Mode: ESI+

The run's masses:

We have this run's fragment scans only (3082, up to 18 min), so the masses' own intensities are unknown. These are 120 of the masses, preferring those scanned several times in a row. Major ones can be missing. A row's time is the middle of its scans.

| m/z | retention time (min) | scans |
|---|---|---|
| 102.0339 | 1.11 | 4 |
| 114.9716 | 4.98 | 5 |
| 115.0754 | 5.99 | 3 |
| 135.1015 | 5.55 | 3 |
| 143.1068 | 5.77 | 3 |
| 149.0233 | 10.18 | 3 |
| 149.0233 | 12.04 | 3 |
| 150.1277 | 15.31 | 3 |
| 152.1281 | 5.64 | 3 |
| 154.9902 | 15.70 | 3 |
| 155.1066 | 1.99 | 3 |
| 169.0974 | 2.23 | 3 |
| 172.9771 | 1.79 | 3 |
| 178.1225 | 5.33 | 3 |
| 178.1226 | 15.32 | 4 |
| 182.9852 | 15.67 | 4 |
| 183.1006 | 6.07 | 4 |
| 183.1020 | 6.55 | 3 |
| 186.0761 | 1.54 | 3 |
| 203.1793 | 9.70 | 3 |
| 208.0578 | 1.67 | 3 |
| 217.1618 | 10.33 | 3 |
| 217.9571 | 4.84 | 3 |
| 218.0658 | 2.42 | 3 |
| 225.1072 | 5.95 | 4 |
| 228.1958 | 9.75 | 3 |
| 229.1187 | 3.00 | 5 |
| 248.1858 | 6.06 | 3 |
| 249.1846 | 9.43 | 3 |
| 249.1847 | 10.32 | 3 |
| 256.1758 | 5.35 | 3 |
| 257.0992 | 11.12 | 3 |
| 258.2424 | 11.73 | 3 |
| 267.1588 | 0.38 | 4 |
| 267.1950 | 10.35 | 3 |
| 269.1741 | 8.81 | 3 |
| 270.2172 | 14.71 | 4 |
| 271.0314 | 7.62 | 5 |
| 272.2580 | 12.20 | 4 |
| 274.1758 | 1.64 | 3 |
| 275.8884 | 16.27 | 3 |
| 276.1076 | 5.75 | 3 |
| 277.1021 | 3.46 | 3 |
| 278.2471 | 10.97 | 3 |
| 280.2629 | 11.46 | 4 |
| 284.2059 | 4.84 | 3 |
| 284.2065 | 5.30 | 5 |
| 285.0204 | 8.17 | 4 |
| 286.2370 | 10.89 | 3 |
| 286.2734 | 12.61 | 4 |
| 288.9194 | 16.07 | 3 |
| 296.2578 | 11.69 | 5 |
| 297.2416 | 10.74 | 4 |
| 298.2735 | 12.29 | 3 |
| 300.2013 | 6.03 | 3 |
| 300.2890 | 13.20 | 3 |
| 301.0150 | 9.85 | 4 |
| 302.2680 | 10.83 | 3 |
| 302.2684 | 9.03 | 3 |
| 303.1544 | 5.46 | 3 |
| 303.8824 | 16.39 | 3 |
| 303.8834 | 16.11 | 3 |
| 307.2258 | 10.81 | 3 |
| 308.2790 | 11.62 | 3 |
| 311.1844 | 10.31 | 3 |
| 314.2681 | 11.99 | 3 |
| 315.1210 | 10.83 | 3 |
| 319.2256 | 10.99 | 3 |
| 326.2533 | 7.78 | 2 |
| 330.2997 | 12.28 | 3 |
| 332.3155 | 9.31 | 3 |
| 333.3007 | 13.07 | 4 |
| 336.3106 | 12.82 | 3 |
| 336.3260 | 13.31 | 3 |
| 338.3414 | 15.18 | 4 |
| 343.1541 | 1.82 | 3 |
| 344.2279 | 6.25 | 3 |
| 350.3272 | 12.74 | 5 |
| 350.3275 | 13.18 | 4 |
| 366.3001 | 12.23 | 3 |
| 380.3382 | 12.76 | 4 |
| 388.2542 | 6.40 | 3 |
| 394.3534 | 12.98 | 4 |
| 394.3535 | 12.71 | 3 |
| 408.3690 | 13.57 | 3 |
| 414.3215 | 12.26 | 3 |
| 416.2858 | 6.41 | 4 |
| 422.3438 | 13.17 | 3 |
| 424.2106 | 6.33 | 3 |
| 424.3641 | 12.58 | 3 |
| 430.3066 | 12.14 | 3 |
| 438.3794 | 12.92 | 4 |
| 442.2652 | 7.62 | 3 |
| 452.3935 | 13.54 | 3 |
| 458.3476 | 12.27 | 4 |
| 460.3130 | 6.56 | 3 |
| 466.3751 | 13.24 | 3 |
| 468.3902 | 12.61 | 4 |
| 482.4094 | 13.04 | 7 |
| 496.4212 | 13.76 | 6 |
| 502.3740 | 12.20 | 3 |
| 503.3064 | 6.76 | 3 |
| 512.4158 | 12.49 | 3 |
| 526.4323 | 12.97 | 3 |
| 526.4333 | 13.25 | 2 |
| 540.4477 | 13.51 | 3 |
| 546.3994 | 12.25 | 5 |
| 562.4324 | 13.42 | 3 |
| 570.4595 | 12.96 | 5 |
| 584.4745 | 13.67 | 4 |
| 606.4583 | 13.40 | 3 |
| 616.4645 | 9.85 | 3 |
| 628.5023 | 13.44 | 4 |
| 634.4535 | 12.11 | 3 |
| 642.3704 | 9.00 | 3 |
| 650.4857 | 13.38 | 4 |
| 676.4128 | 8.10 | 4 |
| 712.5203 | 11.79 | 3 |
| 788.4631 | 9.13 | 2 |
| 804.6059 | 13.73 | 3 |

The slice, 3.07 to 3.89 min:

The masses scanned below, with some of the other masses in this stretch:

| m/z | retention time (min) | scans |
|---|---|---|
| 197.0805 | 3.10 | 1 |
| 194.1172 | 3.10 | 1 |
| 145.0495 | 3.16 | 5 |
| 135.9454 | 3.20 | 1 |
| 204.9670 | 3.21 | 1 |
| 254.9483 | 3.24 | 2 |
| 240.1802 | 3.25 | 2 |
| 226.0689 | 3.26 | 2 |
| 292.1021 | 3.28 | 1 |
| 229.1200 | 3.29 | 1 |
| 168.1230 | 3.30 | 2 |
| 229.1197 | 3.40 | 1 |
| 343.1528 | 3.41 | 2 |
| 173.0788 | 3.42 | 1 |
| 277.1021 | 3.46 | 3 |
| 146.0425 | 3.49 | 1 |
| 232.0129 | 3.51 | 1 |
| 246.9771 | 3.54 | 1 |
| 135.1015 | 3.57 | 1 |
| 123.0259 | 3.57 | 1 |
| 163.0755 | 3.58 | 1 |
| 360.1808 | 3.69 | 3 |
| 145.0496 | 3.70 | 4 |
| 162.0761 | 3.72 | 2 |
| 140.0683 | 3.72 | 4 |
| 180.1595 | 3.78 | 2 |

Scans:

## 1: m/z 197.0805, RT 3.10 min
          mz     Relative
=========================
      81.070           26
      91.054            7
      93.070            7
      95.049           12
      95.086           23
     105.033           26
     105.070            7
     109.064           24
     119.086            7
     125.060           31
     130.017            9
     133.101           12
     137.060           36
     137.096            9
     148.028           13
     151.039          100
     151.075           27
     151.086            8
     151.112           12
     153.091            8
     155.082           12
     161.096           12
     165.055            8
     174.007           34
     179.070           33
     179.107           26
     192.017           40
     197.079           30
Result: Composition C10H13O4+; not identified further. (p = 1.00).
Annotated peaks:
m/z 81.070 C6H9+
m/z 91.054 C7H7+
m/z 93.070 C7H9+
m/z 95.049 C6H7O+
m/z 95.086 C7H11+
m/z 105.033 C7H5O+
m/z 105.070 C8H9+
m/z 109.064 C7H9O+
m/z 119.086 C9H11+
m/z 125.060 C7H9O2+
m/z 137.060 C8H9O2+
m/z 151.039 C8H7O3+
m/z 151.075 C9H11O2+
m/z 153.091 C9H13O2+
m/z 165.055 C9H9O3+
m/z 179.070 C10H11O3+
m/z 197.079 C10H13O4+ precursor

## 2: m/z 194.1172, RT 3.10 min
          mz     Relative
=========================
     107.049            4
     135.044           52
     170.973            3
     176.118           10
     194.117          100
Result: Composition C11H16NO2+; not identified further. (p = 0.99).
Annotated peaks:
m/z 107.049 C7H7O+
m/z 135.044 C8H7O2+
m/z 194.117 C11H16NO2+ precursor

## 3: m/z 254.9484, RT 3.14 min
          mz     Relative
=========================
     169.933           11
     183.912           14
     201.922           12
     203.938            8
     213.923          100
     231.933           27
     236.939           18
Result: Reads as inorganic or metal-containing ion. (p = 0.80)

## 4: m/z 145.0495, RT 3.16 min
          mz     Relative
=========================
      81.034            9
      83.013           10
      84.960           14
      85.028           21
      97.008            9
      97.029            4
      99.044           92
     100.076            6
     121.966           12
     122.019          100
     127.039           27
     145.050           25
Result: Composition C6H9O4+; not identified further. (p = 1.00).
Annotated peaks:
m/z 81.034 C5H5O+
m/z 83.013 C4H3O2+
m/z 85.028 C4H5O2+
m/z 97.029 C5H5O2+
m/z 99.044 C5H7O2+
m/z 127.039 C6H7O3+
m/z 145.050 C6H9O4+ precursor

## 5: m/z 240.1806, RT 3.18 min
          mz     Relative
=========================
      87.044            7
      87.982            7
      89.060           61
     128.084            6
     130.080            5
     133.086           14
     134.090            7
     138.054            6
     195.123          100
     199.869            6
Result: Likely 3,6,9,12-Tetraoxatetradecan-1-ol, CCOCCOCCOCCOCCO (C10H22O5, [M+NH4]+). (p = 0.71). Class: Organooxygen compounds.
Annotated peaks:
m/z 87.044 C4H7O2+
m/z 89.060 C4H9O2+
m/z 195.123 C8H19O5+
Candidates for C10H22O5 [M+NH4]+, with the chance of each:
71% 3,6,9,12-Tetraoxatetradecan-1-ol, CCOCCOCCOCCOCCO
29% something else

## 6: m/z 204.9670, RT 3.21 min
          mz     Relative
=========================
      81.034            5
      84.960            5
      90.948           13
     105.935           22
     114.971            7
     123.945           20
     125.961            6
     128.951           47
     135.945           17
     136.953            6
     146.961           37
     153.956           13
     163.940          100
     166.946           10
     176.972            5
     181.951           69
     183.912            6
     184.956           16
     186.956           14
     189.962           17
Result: Reads as inorganic or metal-containing ion. (p = 0.80)

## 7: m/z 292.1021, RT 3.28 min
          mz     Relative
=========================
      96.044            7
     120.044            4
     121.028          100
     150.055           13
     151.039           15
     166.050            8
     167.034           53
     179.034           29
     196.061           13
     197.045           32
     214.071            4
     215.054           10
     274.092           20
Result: Composition C11H18NO8+; not identified further. (p = 1.00). Class: Organooxygen compounds.
Annotated peaks:
m/z 96.044 C5H6NO+
m/z 120.044 C7H6NO+
m/z 121.028 C7H5O2+
m/z 150.055 C8H8NO2+
m/z 151.039 C8H7O3+
m/z 166.050 C8H8NO3+
m/z 167.034 C8H7O4+
m/z 179.034 C9H7O4+
m/z 196.061 C9H10NO4+
m/z 197.045 C9H9O5+
m/z 214.071 C9H12NO5+
m/z 215.054 C9H11O6+
m/z 274.092 C11H16NO7+

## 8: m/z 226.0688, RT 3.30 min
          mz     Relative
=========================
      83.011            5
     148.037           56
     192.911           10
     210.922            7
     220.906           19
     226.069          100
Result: Ion formula probably C8H13NNaO5+. (p = 0.66).
Annotated peaks:
m/z 83.011 C2H4NaO2+
m/z 148.037 C6H7NNaO2+
m/z 226.069 C8H13NNaO5+ precursor

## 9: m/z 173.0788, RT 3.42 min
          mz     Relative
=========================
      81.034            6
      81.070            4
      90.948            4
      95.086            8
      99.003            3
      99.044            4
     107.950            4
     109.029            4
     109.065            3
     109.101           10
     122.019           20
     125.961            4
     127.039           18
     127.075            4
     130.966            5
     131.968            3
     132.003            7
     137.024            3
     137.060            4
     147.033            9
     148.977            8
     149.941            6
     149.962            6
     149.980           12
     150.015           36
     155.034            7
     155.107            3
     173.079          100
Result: Ion formula probably C6H14NaO4+. Another ion of the same compound would help confirm this.

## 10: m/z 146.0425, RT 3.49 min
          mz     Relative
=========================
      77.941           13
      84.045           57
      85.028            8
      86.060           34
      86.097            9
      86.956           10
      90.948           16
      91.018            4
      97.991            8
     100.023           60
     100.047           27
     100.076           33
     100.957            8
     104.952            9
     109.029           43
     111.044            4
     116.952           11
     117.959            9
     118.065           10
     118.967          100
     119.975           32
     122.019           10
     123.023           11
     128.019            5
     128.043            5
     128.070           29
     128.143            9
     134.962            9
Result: Not annotated.

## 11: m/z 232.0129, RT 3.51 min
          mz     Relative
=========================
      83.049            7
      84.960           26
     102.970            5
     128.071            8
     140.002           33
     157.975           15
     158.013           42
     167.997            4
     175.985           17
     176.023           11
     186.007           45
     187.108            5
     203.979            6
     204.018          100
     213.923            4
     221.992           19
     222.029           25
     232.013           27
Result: Probably not a sample metabolite as such: calcium adduct ion, CaC6H10NO6+. (p = 0.95)

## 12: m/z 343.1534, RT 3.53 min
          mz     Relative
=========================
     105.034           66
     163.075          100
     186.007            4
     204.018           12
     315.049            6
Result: Composition C20H23O5+; not identified further. (p = 0.99). Class: Benzene and substituted derivatives.
Annotated peaks:
m/z 105.034 C7H5O+
m/z 163.075 C10H11O2+

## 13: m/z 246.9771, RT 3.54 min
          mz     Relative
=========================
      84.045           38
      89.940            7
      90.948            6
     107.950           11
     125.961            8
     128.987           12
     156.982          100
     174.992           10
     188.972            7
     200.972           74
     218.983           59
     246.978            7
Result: Reads as inorganic or metal-containing ion. (p = 0.80)

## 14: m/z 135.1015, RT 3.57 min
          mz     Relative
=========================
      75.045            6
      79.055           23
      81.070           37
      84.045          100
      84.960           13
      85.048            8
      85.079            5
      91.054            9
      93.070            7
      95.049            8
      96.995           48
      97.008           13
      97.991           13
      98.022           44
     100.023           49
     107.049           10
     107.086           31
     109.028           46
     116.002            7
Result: Likely formula C6H14O3 ([M+H]+, ion C6H15O3+). Some main peaks are unassigned, so the spectrum may be mixed.

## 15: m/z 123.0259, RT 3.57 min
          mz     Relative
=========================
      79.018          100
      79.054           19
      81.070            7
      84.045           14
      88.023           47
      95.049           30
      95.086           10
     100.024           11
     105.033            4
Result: Unassigned.

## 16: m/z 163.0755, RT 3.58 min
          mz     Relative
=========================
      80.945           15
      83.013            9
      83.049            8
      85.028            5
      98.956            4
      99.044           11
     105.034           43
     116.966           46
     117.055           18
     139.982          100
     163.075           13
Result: Composition C10H11O2+; not identified further. May be an in-source fragment. Some main peaks are unassigned, so the spectrum may be mixed.

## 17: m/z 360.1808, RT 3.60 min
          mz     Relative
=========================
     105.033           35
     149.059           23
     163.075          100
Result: Likely formula C20H22O5 ([M+NH4]+, ion C20H26NO5+). (p = 0.93). Class: Benzene and substituted derivatives.
Annotated peaks:
m/z 105.033 C7H5O+
m/z 149.059 C9H9O2+
m/z 163.075 C10H11O2+

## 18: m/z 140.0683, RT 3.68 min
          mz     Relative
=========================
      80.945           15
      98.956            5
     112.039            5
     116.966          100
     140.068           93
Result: Reads as inorganic or metal-containing ion. (p = 0.80)

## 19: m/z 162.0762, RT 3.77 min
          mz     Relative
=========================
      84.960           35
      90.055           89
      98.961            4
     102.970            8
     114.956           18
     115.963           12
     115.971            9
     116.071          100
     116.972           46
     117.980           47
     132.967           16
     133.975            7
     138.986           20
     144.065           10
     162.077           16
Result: Composition C6H12NO4+; not identified further. Another ion of the same compound would help confirm this. (p = 0.97)

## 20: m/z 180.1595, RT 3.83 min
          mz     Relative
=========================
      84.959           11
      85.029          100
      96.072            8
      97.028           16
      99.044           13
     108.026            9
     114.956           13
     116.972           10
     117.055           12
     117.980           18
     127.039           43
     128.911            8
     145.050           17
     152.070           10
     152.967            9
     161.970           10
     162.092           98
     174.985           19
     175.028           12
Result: Unknown.

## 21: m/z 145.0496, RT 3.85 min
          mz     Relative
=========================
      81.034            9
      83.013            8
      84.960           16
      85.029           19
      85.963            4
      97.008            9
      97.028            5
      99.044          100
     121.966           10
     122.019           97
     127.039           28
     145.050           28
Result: Composition C6H9O4+; not identified further. (p = 1.00).
Annotated peaks:
m/z 81.034 C5H5O+
m/z 83.013 C4H3O2+
m/z 85.029 C4H5O2+
m/z 97.028 C5H5O2+
m/z 99.044 C5H7O2+
m/z 127.039 C6H7O3+
m/z 145.050 C6H9O4+ precursor

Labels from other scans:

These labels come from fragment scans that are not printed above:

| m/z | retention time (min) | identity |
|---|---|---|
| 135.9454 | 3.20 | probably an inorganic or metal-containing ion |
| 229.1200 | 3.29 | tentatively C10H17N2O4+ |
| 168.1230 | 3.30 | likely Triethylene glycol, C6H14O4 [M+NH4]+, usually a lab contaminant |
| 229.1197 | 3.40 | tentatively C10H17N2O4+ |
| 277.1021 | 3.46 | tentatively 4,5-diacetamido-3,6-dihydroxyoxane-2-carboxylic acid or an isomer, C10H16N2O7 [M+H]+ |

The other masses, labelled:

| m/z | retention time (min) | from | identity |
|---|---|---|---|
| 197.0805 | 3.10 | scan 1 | C10H13O4+ |
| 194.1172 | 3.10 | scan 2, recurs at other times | C11H16NO2+ (perhaps background, or a peak's tail) |
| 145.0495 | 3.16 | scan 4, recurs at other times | C6H9O4+ (perhaps background, or a peak's tail) |
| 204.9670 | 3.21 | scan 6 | probably an inorganic or metal-containing ion |
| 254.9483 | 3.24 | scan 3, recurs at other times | probably an inorganic or metal-containing ion (perhaps background, or a peak's tail) |
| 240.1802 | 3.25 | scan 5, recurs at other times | likely 3,6,9,12-Tetraoxatetradecan-1-ol, C10H22O5 [M+NH4]+, usually a lab contaminant (perhaps background, or a peak's tail) |
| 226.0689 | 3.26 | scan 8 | tentatively C8H13NNaO5+ |
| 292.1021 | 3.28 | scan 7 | C11H18NO8+ |
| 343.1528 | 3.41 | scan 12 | C20H23O5+ |
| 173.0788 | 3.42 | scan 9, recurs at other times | tentatively C6H14NaO4+ (perhaps background, or a peak's tail) |
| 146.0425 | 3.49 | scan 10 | unlabelled |
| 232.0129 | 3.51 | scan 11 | probably a calcium adduct ion |
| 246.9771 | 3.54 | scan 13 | probably an inorganic or metal-containing ion |
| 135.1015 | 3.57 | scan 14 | probably C6H14O3 [M+H]+ (the spectrum may be mixed) |
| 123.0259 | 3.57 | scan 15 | unlabelled |
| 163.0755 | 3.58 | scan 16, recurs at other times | probably C10H11O2+ (the spectrum may be mixed) (perhaps background, or a peak's tail) |
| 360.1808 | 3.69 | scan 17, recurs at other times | probably C20H22O5 [M+NH4]+ (perhaps background, or a peak's tail) |
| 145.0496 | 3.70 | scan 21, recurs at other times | C6H9O4+ (perhaps background, or a peak's tail) |
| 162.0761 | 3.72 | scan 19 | probably C6H12NO4+ |
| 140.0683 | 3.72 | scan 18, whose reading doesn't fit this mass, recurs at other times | unlabelled (perhaps background, or a peak's tail) |
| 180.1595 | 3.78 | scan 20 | unlabelled |